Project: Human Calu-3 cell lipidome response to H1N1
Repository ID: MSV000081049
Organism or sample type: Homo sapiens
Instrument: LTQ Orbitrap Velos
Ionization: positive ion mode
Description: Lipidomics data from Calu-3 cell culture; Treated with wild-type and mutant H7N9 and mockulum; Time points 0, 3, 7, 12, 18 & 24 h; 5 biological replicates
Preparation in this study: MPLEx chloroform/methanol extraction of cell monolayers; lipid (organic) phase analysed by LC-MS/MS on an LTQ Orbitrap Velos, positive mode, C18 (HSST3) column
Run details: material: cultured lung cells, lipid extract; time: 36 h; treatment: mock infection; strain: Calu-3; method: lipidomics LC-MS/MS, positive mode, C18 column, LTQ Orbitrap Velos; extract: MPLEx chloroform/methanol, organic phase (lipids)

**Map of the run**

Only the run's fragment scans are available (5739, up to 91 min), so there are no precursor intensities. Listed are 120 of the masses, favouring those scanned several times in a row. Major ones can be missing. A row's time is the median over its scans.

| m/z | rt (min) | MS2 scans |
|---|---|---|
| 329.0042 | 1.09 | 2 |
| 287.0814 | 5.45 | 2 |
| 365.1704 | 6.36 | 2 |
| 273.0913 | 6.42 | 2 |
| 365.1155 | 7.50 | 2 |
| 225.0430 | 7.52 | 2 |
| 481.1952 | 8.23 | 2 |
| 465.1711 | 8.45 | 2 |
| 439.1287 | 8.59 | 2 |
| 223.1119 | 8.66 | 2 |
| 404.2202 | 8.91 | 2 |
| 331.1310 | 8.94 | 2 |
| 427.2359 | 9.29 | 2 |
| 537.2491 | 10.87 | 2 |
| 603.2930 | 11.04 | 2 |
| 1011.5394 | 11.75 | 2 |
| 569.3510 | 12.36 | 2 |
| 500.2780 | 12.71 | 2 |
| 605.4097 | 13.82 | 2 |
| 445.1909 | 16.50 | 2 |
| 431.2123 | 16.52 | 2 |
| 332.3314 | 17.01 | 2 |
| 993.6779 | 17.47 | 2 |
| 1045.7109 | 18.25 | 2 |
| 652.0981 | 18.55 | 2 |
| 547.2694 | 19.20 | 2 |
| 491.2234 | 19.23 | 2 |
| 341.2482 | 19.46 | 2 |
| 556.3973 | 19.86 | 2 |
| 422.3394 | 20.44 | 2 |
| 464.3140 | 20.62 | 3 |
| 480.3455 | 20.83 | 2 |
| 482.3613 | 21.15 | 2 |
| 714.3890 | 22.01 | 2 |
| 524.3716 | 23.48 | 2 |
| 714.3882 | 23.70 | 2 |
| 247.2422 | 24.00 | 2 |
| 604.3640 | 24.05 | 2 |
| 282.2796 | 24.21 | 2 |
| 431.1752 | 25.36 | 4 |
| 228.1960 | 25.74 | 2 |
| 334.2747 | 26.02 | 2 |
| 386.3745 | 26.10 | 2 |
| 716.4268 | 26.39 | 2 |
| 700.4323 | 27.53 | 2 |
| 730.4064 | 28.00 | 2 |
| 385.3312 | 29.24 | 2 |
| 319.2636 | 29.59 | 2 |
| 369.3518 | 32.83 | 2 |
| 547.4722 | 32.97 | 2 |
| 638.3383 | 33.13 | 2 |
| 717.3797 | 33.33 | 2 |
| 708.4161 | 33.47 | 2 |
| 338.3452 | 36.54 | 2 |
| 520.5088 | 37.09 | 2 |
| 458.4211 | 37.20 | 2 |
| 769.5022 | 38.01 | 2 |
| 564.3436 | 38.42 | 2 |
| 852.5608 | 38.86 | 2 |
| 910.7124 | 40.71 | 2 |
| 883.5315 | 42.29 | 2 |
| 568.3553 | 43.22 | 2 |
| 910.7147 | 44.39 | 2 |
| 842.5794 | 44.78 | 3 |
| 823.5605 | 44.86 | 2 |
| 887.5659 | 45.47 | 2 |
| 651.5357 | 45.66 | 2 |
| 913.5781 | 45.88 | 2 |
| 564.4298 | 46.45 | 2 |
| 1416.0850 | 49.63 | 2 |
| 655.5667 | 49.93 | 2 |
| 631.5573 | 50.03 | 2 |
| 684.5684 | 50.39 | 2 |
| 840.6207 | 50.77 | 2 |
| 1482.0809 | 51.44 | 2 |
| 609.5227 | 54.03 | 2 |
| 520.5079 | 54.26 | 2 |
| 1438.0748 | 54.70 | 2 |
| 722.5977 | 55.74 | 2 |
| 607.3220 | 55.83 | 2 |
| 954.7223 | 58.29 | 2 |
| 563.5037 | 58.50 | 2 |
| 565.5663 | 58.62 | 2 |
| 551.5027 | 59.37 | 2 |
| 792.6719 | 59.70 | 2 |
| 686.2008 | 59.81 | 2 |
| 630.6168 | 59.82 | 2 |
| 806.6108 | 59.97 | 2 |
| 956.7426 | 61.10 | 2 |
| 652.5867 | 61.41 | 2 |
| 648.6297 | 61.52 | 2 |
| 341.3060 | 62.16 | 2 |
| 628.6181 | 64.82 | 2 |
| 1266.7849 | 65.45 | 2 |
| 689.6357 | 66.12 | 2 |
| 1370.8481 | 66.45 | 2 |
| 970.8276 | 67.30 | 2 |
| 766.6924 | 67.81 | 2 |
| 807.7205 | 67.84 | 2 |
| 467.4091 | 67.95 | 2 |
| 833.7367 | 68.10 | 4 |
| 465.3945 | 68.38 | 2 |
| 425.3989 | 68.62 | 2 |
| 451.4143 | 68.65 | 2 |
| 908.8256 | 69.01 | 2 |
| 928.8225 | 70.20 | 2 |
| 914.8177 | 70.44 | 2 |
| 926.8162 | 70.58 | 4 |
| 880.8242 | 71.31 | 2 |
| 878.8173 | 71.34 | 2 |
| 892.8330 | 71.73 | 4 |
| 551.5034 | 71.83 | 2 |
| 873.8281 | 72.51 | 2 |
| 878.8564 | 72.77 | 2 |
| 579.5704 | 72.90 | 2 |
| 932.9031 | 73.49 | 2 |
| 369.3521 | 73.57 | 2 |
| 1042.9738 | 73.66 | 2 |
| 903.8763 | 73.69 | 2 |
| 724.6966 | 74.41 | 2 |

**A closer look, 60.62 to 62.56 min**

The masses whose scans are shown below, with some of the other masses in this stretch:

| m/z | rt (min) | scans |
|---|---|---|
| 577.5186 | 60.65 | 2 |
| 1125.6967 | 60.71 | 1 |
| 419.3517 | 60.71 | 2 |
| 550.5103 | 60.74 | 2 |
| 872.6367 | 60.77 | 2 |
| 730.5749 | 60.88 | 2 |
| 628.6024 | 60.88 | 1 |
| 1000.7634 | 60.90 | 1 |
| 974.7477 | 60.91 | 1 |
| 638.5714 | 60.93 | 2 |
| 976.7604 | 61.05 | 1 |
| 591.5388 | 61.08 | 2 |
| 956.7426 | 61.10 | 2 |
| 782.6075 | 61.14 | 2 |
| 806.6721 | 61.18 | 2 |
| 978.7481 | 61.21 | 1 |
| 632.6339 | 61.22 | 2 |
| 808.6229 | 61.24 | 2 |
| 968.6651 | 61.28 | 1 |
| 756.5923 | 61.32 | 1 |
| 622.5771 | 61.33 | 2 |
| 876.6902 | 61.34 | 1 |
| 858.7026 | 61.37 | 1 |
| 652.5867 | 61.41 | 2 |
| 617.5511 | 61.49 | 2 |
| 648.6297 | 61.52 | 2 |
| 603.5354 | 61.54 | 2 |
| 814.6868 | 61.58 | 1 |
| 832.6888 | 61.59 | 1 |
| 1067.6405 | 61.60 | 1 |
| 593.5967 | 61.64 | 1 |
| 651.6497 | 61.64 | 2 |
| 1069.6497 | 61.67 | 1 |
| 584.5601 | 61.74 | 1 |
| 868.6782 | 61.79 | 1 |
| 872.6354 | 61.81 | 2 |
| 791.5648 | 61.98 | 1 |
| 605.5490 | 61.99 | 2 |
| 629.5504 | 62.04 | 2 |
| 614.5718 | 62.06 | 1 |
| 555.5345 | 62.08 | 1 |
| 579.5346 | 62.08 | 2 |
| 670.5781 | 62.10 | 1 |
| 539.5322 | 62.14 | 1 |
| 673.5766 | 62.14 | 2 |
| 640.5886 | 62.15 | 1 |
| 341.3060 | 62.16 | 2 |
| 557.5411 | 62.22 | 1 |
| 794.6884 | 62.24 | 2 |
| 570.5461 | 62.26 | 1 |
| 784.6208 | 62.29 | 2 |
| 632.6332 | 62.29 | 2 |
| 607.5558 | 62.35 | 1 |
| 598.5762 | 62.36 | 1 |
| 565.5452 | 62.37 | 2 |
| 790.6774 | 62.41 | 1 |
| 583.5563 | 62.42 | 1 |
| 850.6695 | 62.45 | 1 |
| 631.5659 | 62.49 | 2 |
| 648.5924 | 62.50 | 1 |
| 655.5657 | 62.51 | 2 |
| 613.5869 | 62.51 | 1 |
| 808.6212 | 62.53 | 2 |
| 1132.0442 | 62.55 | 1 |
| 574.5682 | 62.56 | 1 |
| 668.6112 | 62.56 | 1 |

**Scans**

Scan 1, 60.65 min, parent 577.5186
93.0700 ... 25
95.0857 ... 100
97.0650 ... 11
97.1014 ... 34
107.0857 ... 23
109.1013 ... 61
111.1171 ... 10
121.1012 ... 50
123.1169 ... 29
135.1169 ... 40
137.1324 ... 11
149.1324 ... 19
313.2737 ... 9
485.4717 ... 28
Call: C37H69O4+; most likely C37H70O5 as [M+H-H2O]+. No structure assigned. Estimated probability 0.93. Likely class: Glycerolipids.
Peak assignments:
m/z 485.4717 C34H61O+
m/z 313.2737 C19H37O3+
m/z 149.1324 C11H17+
m/z 137.1324 C10H17+
m/z 135.1169 C10H15+
m/z 123.1169 C9H15+
m/z 121.1012 C9H13+
m/z 111.1171 C8H15+
m/z 109.1013 C8H13+
m/z 107.0857 C8H11+
m/z 97.1014 C7H13+
m/z 97.0650 C6H9O+
m/z 95.0857 C7H11+
m/z 93.0700 C7H9+

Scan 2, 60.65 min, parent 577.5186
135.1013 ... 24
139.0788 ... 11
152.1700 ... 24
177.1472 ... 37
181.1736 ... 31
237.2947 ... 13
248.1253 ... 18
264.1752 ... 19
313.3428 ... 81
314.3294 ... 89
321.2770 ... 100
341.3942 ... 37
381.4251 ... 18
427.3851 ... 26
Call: Ion formula C37H69O4+; adduct and structure open. A better scan would help confirm this.

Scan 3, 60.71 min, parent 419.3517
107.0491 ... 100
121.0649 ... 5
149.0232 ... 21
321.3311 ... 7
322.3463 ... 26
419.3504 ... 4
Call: [M+H]+ of C27H46O3; a weak lead is octadecyl 3-(4-hydroxyphenyl)propanoate, CCCCCCCCCCCCCCCCCCOC(=O)CCc1ccc(O)cc1 or something close to it. Estimated probability 0.56.
Peak assignments:
m/z 419.3504 C27H47O3+ precursor
m/z 121.0649 C8H9O+
m/z 107.0491 C7H7O+

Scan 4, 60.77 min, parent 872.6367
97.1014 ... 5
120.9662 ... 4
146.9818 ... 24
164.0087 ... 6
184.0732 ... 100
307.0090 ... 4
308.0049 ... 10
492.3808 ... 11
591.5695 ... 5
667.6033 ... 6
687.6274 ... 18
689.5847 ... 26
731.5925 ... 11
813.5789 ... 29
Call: C48H91NO10P+; most likely C48H90NO10P as [M+H]+. No structure assigned. Estimated probability 0.75. Likely class: Glycerophospholipids.
Peak assignments:
m/z 731.5925 C42H84O7P+
m/z 687.6274 C45H83O4+
m/z 667.6033 C45H79O3+
m/z 591.5695 C39H75O3+
m/z 492.3808 C26H55NO5P+
m/z 184.0732 C5H15NO4P+
m/z 97.1014 C7H13+

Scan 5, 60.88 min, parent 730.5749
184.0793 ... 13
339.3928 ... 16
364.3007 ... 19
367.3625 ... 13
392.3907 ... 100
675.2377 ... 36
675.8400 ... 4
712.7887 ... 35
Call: C41H81NO7P+; most likely C41H80NO7P as [M+H]+. No structure assigned.

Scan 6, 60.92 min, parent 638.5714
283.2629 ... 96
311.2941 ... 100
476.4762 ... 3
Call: C39H76NO5+; most likely C39H72O5 as [M+NH4]+. No structure assigned. Estimated probability 0.80. Likely class: Glycerolipids.
Peak assignments:
m/z 311.2941 C20H39O2+
m/z 283.2629 C18H35O2+

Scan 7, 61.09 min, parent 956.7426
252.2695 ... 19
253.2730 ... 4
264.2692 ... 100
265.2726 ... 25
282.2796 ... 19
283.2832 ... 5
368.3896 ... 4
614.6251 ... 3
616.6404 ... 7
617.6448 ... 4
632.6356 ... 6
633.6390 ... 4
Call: A weak lead: Hex2Cer 42:1;O2, C54H103NO13, [M+H-H2O]+. Estimated probability 0.66.
Peak assignments:
m/z 632.6356 C42H82NO2+
m/z 616.6404 C42H82NO+
m/z 368.3896 C24H50NO+
m/z 282.2796 C18H36NO+
m/z 264.2692 C18H34N+
m/z 252.2695 C17H34N+

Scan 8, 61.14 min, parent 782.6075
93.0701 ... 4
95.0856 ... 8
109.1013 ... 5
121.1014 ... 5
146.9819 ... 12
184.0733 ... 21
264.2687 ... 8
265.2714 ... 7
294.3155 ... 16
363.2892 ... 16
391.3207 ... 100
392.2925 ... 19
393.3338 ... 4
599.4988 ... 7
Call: Ion formula C45H85NO7P+; adduct and structure open. Estimated probability 0.97. Likely class: Glycerophospholipids.
Peak assignments:
m/z 392.2925 C20H43NO4P+
m/z 391.3207 C25H43O3+
m/z 363.2892 C23H39O3+
m/z 294.3155 C20H40N+
m/z 264.2687 C18H34N+
m/z 184.0733 C5H15NO4P+
m/z 121.1014 C9H13+
m/z 109.1013 C8H13+
m/z 95.0856 C7H11+

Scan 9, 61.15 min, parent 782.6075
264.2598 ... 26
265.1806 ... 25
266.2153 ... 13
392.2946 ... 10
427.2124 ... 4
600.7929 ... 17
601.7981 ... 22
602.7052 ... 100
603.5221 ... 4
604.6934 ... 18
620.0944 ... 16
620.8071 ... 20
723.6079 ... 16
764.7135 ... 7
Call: Ion formula C45H85NO7P+; adduct and structure open. A better scan would help confirm this. Much of the strong signal is not assigned to this ion.

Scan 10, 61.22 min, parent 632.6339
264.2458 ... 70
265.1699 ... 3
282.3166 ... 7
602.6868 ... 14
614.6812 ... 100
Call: Ion formula C42H82NO2+; adduct and structure open. A better scan would help confirm this.

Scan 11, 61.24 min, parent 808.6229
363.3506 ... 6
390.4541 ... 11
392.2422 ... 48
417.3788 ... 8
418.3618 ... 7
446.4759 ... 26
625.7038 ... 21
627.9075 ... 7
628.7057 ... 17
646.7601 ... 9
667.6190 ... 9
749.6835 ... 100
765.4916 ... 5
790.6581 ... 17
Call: Ion formula C47H87NO7P+; adduct and structure open. A better scan would help confirm this. Much of the strong signal is not assigned to this ion.

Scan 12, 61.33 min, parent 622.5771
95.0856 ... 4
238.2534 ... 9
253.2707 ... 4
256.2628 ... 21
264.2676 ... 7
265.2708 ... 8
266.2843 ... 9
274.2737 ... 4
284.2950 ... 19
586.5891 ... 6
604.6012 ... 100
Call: Best ion formula, uncertain: C39H76NO4+. Much of the strong signal is not assigned to this ion.

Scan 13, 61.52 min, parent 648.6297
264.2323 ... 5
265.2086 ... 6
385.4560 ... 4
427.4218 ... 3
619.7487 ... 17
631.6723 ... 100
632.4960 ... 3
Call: Ion formula C42H82NO3+; adduct and structure open. A better scan would help confirm this. Much of the strong signal is not assigned to this ion.

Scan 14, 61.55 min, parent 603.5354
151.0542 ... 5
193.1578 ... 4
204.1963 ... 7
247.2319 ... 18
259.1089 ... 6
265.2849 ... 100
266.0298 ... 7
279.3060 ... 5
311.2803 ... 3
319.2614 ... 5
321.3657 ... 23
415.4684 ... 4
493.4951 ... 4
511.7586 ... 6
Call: Best ion formula, uncertain: C39H71O4+.

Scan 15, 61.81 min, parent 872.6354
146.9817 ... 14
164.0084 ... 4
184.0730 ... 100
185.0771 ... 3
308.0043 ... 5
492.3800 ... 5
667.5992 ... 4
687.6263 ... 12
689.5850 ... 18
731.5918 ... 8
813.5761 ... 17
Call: C48H91NO10P+; most likely C48H90NO10P as [M+H]+. No structure assigned. Estimated probability 0.75. Likely class: Glycerophospholipids.
Peak assignments:
m/z 687.6263 C45H83O4+
m/z 492.3800 C26H55NO5P+
m/z 184.0730 C5H15NO4P+

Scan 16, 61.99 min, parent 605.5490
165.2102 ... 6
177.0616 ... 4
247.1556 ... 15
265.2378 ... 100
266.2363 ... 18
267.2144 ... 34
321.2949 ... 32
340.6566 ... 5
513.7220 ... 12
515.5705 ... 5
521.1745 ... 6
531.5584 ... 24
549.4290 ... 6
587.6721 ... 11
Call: Ion formula C39H73O4+; adduct and structure open. A better scan would help confirm this.

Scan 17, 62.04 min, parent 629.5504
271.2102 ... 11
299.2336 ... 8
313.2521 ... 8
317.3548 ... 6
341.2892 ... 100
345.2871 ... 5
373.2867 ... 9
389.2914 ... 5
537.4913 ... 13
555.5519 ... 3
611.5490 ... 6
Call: Best ion formula, uncertain: C41H73O4+. Much of the strong signal is not assigned to this ion.

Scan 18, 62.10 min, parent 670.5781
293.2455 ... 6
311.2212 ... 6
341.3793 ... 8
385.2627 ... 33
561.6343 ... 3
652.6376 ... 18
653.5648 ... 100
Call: Best ion formula, uncertain: C43H76NO4+. Another ion of the same compound would help confirm this.

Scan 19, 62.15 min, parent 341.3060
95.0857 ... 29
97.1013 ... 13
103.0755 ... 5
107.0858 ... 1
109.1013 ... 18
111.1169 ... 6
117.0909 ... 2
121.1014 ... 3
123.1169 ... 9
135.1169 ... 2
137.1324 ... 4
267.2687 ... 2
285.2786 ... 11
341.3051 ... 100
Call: Ion formula C21H41O3+; adduct and structure open. Estimated probability 1.00. Likely class: Glycerolipids.
Peak assignments:
m/z 341.3051 C21H41O3+ precursor
m/z 285.2786 C18H37O2+
m/z 267.2687 C18H35O+
m/z 137.1324 C10H17+
m/z 135.1169 C10H15+
m/z 123.1169 C9H15+
m/z 121.1014 C9H13+
m/z 117.0909 C6H13O2+
m/z 111.1169 C8H15+
m/z 109.1013 C8H13+
m/z 107.0858 C8H11+
m/z 103.0755 C5H11O2+
m/z 97.1013 C7H13+
m/z 95.0857 C7H11+

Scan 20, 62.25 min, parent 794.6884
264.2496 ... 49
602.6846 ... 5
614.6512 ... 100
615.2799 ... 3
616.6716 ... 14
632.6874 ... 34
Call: Ion formula C48H92NO7+; adduct and structure open. A better scan would help confirm this.

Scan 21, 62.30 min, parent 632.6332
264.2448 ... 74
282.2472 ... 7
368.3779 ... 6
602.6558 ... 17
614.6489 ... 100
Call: Ion formula C42H82NO2+; adduct and structure open. A better scan would help confirm this. Much of the strong signal is not assigned to this ion.

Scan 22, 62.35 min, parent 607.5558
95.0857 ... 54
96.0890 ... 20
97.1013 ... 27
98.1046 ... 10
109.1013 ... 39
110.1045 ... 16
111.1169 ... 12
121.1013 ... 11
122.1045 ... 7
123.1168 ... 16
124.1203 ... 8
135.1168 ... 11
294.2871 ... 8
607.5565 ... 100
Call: Best ion formula, uncertain: C39H73O4+. What was isolated is the M+2 isotope of that ion. Estimated probability 0.50.

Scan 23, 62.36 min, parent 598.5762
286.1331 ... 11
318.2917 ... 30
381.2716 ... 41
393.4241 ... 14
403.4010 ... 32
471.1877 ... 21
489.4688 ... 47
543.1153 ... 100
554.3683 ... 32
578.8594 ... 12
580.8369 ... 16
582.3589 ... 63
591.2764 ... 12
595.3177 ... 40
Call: Best ion formula, uncertain: C37H76NO4+. A better scan would help confirm this.

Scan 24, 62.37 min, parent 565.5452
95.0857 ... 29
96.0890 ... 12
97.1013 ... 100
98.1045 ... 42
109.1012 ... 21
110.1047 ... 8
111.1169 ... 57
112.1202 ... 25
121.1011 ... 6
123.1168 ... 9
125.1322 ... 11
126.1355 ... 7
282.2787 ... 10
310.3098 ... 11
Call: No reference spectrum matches. No confident formula. Small ions: 125.1322 C9H17+, 123.1168 C9H15+, 121.1011 C9H13+, 111.1169 C8H15+, 109.1012 C8H13+, 97.1013 C7H13+, 95.0857 C7H11+.

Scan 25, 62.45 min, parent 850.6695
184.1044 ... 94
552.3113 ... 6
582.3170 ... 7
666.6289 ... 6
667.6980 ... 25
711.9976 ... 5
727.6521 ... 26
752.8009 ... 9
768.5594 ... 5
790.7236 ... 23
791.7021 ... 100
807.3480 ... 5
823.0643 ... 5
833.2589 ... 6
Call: Best ion formula, uncertain: C50H93NO7P+.

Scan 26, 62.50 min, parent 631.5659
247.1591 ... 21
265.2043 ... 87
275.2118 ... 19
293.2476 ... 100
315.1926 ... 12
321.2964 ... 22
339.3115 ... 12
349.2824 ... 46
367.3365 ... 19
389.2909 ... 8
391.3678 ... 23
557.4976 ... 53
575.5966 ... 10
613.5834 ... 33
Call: Ion formula C41H75O4+; adduct and structure open. A better scan would help confirm this.

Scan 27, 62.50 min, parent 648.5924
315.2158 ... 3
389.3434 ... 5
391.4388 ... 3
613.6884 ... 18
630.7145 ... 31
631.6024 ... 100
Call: Likely inorganic or metal-containing ion. Estimated probability 0.65.

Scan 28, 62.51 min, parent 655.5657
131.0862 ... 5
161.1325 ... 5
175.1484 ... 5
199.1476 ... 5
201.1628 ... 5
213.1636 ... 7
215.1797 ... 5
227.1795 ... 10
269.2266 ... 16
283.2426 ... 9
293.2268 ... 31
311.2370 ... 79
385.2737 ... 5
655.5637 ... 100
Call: Ion formula C43H75O4+; adduct and structure open. Estimated probability 0.99. Likely class: Glycerolipids.
Peak assignments:
m/z 655.5637 C43H75O4+ precursor
m/z 385.2737 C25H37O3+
m/z 311.2370 C22H31O+
m/z 293.2268 C22H29+
m/z 283.2426 C21H31+
m/z 269.2266 C20H29+
m/z 227.1795 C17H23+
m/z 215.1797 C16H23+
m/z 213.1636 C16H21+
m/z 199.1476 C15H19+
m/z 175.1484 C13H19+
m/z 161.1325 C12H17+
m/z 131.0862 C10H11+

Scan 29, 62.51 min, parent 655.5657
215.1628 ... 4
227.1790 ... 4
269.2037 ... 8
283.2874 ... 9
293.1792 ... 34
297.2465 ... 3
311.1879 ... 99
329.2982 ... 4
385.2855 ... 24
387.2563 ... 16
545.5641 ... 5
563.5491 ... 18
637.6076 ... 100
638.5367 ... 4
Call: Ion formula C43H75O4+; adduct and structure open. A better scan would help confirm this. Much of the strong signal is not assigned to this ion.

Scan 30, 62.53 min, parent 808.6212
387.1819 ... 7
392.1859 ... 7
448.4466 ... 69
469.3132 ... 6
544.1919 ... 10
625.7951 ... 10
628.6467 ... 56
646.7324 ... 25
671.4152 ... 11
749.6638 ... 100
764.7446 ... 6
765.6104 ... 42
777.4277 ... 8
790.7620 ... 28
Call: Ion formula C47H87NO7P+; adduct and structure open. A better scan would help confirm this.

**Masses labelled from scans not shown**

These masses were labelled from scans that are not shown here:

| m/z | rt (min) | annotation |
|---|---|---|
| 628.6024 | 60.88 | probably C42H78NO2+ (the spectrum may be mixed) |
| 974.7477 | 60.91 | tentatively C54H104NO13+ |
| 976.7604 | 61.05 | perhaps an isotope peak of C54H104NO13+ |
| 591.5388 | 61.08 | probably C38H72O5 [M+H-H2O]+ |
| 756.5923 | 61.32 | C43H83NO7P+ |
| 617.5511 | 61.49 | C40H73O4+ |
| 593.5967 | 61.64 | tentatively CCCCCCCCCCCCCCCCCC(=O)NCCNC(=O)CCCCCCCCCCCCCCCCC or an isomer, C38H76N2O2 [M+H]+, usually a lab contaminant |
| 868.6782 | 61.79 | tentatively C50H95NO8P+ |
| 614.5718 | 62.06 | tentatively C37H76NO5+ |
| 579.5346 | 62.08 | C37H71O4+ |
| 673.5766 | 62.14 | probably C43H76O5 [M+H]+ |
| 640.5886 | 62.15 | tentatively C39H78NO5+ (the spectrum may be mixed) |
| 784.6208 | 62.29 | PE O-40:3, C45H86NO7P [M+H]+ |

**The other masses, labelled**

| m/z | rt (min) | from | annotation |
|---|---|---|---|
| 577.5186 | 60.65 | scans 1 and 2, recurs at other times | probably C37H70O5 [M+H-H2O]+ (perhaps background, or a peak's tail) |
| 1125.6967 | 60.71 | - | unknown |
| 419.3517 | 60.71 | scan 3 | tentatively octadecyl 3-(4-hydroxyphenyl)propanoate or an isomer, C27H46O3 [M+H]+, usually a lab contaminant |
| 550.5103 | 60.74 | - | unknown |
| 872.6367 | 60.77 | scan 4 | probably C48H90NO10P [M+H]+ |
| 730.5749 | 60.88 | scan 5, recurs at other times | probably C41H80NO7P [M+H]+ (perhaps background, or a peak's tail) |
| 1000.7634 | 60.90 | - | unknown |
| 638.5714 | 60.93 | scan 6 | probably C39H72O5 [M+NH4]+ |
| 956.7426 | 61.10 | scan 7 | tentatively Hex2Cer 42:1;O2, C54H103NO13 [M+H-H2O]+ |
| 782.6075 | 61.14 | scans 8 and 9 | C45H85NO7P+ |
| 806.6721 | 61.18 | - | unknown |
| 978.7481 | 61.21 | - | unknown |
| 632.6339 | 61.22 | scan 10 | probably C42H82NO2+ |
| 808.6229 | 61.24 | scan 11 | probably C47H87NO7P+ (the spectrum may be mixed) |
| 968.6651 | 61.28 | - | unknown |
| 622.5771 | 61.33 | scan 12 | tentatively C39H76NO4+ (the spectrum may be mixed) |
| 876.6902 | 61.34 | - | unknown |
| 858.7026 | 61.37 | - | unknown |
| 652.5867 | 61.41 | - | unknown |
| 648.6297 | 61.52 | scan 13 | probably C42H82NO3+ (the spectrum may be mixed) |
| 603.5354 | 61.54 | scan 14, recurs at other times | tentatively C39H71O4+ (perhaps background, or a peak's tail) |
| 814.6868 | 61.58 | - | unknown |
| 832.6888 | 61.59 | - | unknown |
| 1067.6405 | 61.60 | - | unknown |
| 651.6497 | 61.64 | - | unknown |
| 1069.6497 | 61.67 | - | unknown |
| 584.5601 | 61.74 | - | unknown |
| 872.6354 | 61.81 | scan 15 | probably C48H90NO10P [M+H]+ |
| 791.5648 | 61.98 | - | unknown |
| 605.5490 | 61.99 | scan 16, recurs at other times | probably C39H73O4+ (perhaps background, or a peak's tail) |
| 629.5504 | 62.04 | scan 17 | tentatively C41H73O4+ (the spectrum may be mixed) |
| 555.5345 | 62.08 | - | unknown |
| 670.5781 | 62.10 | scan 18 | tentatively C43H76NO4+ |
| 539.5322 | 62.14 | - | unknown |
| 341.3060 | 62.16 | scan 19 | C21H41O3+ |
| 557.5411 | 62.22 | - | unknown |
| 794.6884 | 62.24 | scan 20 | probably C48H92NO7+ |
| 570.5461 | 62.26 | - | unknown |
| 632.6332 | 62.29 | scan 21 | probably C42H82NO2+ (the spectrum may be mixed) |
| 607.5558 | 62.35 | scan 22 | perhaps an isotope peak of C39H73O4+ |
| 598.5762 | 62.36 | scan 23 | tentatively C37H76NO4+ |
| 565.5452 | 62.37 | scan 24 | unknown |
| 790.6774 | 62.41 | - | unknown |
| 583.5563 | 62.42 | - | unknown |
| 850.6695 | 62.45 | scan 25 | tentatively C50H93NO7P+ |
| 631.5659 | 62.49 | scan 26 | probably C41H75O4+ |
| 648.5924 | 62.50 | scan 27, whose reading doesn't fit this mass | unknown |
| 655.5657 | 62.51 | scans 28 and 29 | C43H75O4+ |
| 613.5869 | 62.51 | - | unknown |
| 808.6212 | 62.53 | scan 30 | probably C47H87NO7P+ |
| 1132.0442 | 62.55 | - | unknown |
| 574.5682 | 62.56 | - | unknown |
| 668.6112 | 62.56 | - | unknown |